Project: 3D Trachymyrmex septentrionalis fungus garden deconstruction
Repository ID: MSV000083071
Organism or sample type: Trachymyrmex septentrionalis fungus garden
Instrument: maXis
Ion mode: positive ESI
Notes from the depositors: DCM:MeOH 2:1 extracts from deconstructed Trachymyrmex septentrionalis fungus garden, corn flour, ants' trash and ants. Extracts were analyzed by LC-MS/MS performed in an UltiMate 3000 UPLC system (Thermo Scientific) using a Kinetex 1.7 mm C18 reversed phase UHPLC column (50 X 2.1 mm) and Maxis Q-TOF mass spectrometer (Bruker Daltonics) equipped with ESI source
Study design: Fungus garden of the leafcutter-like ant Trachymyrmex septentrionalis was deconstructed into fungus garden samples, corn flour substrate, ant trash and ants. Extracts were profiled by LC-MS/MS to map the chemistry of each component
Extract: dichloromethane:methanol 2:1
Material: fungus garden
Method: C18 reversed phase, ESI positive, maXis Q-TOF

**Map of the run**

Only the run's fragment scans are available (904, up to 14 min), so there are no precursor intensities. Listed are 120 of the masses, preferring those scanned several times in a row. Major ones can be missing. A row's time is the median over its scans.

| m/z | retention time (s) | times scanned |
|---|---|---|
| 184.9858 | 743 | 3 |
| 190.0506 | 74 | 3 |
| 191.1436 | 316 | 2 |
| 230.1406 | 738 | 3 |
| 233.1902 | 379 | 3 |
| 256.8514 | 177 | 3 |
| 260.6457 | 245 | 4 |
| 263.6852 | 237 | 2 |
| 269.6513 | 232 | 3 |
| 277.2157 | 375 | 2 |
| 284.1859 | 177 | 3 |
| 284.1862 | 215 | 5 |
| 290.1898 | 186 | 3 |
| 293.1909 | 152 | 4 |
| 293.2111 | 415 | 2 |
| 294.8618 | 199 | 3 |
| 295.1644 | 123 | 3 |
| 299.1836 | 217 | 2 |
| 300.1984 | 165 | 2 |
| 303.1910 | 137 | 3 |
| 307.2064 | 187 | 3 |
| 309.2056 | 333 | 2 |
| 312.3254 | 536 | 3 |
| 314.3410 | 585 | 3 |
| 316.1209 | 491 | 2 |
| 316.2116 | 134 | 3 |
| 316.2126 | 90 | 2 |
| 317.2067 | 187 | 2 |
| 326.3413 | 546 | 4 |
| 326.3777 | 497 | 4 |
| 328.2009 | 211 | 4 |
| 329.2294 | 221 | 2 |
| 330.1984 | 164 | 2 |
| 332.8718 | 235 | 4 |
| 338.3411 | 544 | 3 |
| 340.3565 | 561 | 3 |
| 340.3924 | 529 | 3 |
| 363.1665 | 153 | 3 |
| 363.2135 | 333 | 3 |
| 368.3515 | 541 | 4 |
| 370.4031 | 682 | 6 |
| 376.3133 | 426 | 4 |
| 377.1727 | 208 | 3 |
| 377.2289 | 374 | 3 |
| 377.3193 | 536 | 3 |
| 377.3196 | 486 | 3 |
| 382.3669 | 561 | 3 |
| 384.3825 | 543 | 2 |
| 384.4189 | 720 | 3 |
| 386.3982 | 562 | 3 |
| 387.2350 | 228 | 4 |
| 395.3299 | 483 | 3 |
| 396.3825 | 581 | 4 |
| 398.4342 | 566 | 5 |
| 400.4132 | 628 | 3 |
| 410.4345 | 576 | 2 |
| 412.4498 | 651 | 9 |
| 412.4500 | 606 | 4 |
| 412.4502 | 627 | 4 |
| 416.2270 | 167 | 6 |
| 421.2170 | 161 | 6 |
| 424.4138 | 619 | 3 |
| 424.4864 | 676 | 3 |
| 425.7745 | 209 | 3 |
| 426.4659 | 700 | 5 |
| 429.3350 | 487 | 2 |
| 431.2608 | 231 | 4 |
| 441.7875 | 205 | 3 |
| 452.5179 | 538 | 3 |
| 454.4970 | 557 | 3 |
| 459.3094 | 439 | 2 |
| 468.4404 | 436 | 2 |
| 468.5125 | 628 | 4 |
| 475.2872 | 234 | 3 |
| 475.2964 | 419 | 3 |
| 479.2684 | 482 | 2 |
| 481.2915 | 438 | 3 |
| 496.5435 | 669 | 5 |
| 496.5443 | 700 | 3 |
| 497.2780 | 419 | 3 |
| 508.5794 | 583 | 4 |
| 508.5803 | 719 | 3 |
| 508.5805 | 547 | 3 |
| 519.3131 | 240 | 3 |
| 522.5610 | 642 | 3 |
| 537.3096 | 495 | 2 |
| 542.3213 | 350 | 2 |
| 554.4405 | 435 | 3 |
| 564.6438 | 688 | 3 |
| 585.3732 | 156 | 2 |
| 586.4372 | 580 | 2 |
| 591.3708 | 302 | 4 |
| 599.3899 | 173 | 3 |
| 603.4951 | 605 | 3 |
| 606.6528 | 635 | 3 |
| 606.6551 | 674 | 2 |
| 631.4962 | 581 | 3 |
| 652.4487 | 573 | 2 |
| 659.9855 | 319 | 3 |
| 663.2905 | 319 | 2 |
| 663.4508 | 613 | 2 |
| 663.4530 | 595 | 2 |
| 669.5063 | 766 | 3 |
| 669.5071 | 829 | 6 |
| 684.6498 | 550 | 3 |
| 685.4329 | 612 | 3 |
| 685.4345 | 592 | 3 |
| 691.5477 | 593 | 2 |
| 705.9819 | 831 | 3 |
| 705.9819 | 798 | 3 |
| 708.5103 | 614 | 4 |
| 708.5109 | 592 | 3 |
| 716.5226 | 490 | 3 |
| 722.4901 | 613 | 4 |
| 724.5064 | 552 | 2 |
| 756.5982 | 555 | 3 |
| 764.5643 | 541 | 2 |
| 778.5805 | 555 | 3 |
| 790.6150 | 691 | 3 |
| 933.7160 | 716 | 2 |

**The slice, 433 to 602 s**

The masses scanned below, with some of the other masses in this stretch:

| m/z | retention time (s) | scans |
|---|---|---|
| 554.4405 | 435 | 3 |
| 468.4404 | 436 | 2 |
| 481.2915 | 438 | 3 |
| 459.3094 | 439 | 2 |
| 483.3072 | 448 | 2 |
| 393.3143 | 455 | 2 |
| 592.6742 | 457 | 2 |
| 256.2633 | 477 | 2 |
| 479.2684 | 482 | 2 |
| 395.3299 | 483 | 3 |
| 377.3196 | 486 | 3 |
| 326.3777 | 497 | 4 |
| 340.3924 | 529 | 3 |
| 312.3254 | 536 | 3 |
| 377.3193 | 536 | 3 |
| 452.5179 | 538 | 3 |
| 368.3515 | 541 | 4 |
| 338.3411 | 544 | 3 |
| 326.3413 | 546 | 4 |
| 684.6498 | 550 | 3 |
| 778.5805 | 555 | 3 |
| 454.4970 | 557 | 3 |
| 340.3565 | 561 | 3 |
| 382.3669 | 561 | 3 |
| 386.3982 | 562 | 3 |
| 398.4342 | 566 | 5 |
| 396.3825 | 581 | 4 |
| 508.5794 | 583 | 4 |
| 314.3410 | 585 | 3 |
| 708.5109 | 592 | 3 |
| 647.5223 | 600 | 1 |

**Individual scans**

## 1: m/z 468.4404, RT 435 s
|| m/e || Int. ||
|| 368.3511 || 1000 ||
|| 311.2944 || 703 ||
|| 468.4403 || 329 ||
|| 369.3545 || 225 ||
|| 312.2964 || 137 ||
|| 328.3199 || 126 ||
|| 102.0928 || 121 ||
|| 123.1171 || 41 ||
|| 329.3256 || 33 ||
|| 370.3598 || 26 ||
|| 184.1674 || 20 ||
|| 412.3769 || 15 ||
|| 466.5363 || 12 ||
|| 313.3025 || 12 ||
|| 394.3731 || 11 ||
Tentatively CCCCCCCCCCCCCCCCCC(=O)OCCN1C(C)(C)CC(O)CC1(C)C or a related isomer (C29H57NO3, [M+H]+). (p = 0.63). Likely class: Fatty Acyls.
Peak assignments:
- 102.0928 = C5H12NO+
- 123.1171 = C9H15+
- 311.2944 = C20H39O2+
- 368.3511 = C23H46NO2+
- 468.4403 = precursor

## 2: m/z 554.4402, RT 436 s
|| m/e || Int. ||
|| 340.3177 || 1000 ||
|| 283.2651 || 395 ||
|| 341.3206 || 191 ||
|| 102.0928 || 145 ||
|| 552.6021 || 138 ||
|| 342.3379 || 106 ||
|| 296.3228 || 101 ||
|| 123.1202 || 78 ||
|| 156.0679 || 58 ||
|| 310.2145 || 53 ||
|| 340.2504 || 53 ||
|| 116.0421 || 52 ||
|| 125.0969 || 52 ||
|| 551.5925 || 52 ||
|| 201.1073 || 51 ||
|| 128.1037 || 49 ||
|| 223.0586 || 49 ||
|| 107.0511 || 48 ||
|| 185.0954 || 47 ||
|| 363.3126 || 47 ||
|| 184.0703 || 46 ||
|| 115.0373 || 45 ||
The ion is C32H60NO6+. A better scan would help confirm this.

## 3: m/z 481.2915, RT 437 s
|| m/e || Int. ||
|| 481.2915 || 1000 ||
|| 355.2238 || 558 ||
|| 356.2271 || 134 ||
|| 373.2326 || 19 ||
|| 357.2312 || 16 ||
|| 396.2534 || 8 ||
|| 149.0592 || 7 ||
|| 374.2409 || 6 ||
C28H42NaO5+; most likely C28H42O5 as [M+Na]+. No structure assigned. A better scan would help confirm this. (p = 0.74).
Peak assignments:
- 355.2238 = C21H32NaO3+
- 481.2915 = precursor
Candidates for C28H42O5 [M+Na]+, with the chance of each:
- 0.29 Chaxine B, CC(C)C(C)C=CC(C)C1CCC2C(=CC(=O)OC3(C)CCC(O)CC3=O)C(=O)CCC21C
- 0.71 something else

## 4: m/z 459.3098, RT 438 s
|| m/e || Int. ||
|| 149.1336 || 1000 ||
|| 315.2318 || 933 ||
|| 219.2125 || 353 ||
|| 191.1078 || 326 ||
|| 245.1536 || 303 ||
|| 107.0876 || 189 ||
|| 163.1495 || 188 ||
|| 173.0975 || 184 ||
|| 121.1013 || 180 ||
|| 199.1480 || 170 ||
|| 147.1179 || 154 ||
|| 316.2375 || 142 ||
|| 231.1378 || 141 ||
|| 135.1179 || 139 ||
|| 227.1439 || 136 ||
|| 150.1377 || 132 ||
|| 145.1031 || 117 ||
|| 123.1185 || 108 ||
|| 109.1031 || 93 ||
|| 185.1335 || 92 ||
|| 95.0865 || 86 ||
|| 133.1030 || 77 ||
Appears at about the same time as scan 3, and together they fit one molecule, C28H42O5, as [M+Na]+ there and [M+H]+ here. So this ion is probably C28H43O5+.
Peak assignments:
- 95.0865 = C7H11+
- 121.1013 = C9H13+
- 135.1179 = C10H15+
- 147.1179 = C11H15+
- 149.1336 = C11H17+
- 163.1495 = C12H19+
- 173.0975 = C12H13O+
- 185.1335 = C14H17+
- 191.1078 = C12H15O2+
- 199.1480 = C15H19+
- 219.2125 = C16H27+
- 227.1439 = C16H19O+
- 231.1378 = C15H19O2+
- 245.1536 = C16H21O2+
- 315.2318 = C21H31O2+
Candidates for C28H42O5 [M+H]+, with the chance of each:
- 0.19 Chaxine B, CC(C)C(C)C=CC(C)C1CCC2C(=CC(=O)OC3(C)CCC(O)CC3=O)C(=O)CCC21C
- 0.81 something else

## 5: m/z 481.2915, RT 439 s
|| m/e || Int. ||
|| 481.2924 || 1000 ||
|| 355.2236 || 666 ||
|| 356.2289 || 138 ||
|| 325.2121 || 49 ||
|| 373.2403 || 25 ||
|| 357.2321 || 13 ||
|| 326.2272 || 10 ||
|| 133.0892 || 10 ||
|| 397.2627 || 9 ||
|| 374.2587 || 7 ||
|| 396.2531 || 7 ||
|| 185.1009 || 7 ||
C28H42NaO5+; most likely C28H42O5 as [M+Na]+. No structure assigned. A better scan would help confirm this. (p = 0.74).
Peak assignments:
- 355.2236 = C21H32NaO3+
- 481.2924 = precursor
Candidates for C28H42O5 [M+Na]+, with the chance of each:
- 0.29 Chaxine B, CC(C)C(C)C=CC(C)C1CCC2C(=CC(=O)OC3(C)CCC(O)CC3=O)C(=O)CCC21C
- 0.71 something else

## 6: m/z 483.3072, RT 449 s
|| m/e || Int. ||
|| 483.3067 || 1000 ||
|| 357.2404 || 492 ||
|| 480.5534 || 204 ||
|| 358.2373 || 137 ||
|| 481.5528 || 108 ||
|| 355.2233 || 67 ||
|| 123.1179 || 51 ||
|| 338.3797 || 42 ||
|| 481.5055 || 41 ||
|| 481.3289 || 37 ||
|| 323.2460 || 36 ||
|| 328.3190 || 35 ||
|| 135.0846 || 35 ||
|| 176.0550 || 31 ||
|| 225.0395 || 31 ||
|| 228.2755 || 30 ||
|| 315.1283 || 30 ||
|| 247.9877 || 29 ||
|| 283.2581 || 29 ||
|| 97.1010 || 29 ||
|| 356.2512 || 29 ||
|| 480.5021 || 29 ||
C28H44NaO5+; most likely C28H44O5 as [M+Na]+. No structure assigned. A better scan would help confirm this. (p = 0.79).
Peak assignments:
- 97.1010 = C7H13+
- 123.1179 = C9H15+
- 355.2233 = C21H32NaO3+
- 357.2404 = C21H34NaO3+
- 483.3067 = precursor

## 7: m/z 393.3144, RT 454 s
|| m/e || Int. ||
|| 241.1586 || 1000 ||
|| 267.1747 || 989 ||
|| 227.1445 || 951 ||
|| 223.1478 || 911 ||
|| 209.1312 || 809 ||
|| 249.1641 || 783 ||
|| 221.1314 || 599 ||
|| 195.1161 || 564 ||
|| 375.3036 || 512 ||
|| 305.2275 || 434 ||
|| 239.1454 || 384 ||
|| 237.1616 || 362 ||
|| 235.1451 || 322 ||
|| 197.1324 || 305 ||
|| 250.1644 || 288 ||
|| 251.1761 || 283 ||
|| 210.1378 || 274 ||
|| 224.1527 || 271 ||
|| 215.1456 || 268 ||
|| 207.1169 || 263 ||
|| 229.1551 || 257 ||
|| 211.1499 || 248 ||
Ion formula probably C28H41O+. (p = 0.80).
Peak assignments:
- 197.1324 = C15H17+
- 207.1169 = C16H15+
- 211.1499 = C16H19+
- 223.1478 = C17H19+
- 227.1445 = C16H19O+
- 239.1454 = C17H19O+
- 241.1586 = C17H21O+
- 249.1641 = C19H21+
- 267.1747 = C19H23O+
- 305.2275 = C23H29+ loss of C5H12O
- 375.3036 = C28H39+ loss of H2O

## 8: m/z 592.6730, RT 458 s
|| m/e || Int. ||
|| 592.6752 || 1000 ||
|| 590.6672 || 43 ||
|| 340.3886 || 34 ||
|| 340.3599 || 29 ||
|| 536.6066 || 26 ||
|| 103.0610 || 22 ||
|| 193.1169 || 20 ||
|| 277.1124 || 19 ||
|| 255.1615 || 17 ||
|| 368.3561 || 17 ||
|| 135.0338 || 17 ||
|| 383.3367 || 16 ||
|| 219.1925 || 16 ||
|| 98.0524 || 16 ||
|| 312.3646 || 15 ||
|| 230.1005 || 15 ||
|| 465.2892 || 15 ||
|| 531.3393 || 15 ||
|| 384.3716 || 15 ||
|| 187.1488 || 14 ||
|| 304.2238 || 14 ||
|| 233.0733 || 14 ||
The ion is C41H86N+. A better scan would help confirm this.

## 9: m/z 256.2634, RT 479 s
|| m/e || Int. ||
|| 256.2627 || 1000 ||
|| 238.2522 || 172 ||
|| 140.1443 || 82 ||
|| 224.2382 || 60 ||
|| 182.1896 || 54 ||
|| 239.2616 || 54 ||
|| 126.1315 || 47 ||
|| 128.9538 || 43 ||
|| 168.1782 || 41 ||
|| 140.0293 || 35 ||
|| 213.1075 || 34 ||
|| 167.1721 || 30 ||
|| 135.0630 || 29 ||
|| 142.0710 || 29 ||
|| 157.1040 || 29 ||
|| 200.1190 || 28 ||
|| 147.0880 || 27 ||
C16H34NO+; most likely C16H33NO as [M+H]+. No structure assigned.

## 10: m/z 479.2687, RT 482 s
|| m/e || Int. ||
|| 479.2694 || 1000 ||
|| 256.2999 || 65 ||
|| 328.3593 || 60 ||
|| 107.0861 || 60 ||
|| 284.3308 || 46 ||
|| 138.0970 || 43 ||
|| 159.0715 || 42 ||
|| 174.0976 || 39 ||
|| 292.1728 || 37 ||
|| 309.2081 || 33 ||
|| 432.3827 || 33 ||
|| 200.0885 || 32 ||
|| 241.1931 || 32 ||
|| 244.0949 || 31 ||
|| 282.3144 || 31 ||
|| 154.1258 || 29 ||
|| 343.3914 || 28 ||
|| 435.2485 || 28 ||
Ion formula probably C28H41NaO3P+. This ion alone may not settle the call.

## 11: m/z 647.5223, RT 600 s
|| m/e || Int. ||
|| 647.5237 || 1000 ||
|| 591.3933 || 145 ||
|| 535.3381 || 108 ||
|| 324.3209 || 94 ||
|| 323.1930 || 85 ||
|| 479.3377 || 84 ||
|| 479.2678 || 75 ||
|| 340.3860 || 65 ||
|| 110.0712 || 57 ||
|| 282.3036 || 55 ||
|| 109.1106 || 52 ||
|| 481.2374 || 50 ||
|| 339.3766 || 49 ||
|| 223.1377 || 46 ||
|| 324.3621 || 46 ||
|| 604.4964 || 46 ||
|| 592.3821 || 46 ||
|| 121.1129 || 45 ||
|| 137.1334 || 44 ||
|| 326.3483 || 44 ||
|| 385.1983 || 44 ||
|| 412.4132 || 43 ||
Ion formula probably C38H72NaO6+. This ion alone may not settle the call.

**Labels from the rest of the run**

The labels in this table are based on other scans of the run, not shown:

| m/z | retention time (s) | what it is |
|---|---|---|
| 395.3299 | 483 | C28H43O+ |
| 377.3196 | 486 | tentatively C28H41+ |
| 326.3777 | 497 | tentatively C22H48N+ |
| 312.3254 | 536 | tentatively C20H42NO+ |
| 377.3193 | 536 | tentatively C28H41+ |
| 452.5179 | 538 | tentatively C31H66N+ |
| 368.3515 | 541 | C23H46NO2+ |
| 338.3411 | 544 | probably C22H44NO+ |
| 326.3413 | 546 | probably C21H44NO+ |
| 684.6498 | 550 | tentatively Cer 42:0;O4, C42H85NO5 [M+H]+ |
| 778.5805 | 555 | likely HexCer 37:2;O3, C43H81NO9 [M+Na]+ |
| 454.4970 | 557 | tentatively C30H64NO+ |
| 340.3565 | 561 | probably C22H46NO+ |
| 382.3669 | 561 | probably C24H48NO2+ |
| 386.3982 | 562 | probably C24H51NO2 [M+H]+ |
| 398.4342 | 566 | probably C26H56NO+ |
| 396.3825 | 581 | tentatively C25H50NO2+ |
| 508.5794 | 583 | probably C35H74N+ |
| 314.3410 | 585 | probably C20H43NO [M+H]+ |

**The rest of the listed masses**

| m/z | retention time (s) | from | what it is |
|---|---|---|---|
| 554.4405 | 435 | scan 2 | probably C32H60NO6+ |
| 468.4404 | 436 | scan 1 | tentatively CCCCCCCCCCCCCCCCCC(=O)OCCN1C(C)(C)CC(O)CC1(C)C or an isomer, C29H57NO3 [M+H]+, usually a lab contaminant |
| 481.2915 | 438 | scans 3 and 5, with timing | probably [M+Na]+ of the molecule that gives 459.3094 (C28H42O5) |
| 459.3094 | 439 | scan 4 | probably C28H42O5 [M+H]+ |
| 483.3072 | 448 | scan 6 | probably C28H44O5 [M+Na]+ |
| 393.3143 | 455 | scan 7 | tentatively C28H41O+ |
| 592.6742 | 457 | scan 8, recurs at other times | probably C41H86N+ (perhaps background, or a peak's tail) |
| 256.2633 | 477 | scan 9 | probably C16H33NO [M+H]+ |
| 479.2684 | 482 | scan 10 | tentatively C28H41NaO3P+ |
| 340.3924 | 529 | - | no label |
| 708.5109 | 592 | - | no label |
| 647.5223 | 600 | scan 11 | tentatively C38H72NaO6+ |

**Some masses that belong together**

- At 439 s, 2 masses probably come from one molecule, C28H42O5: 459.3094 [M+H]+ and 481.2915 [M+Na]+.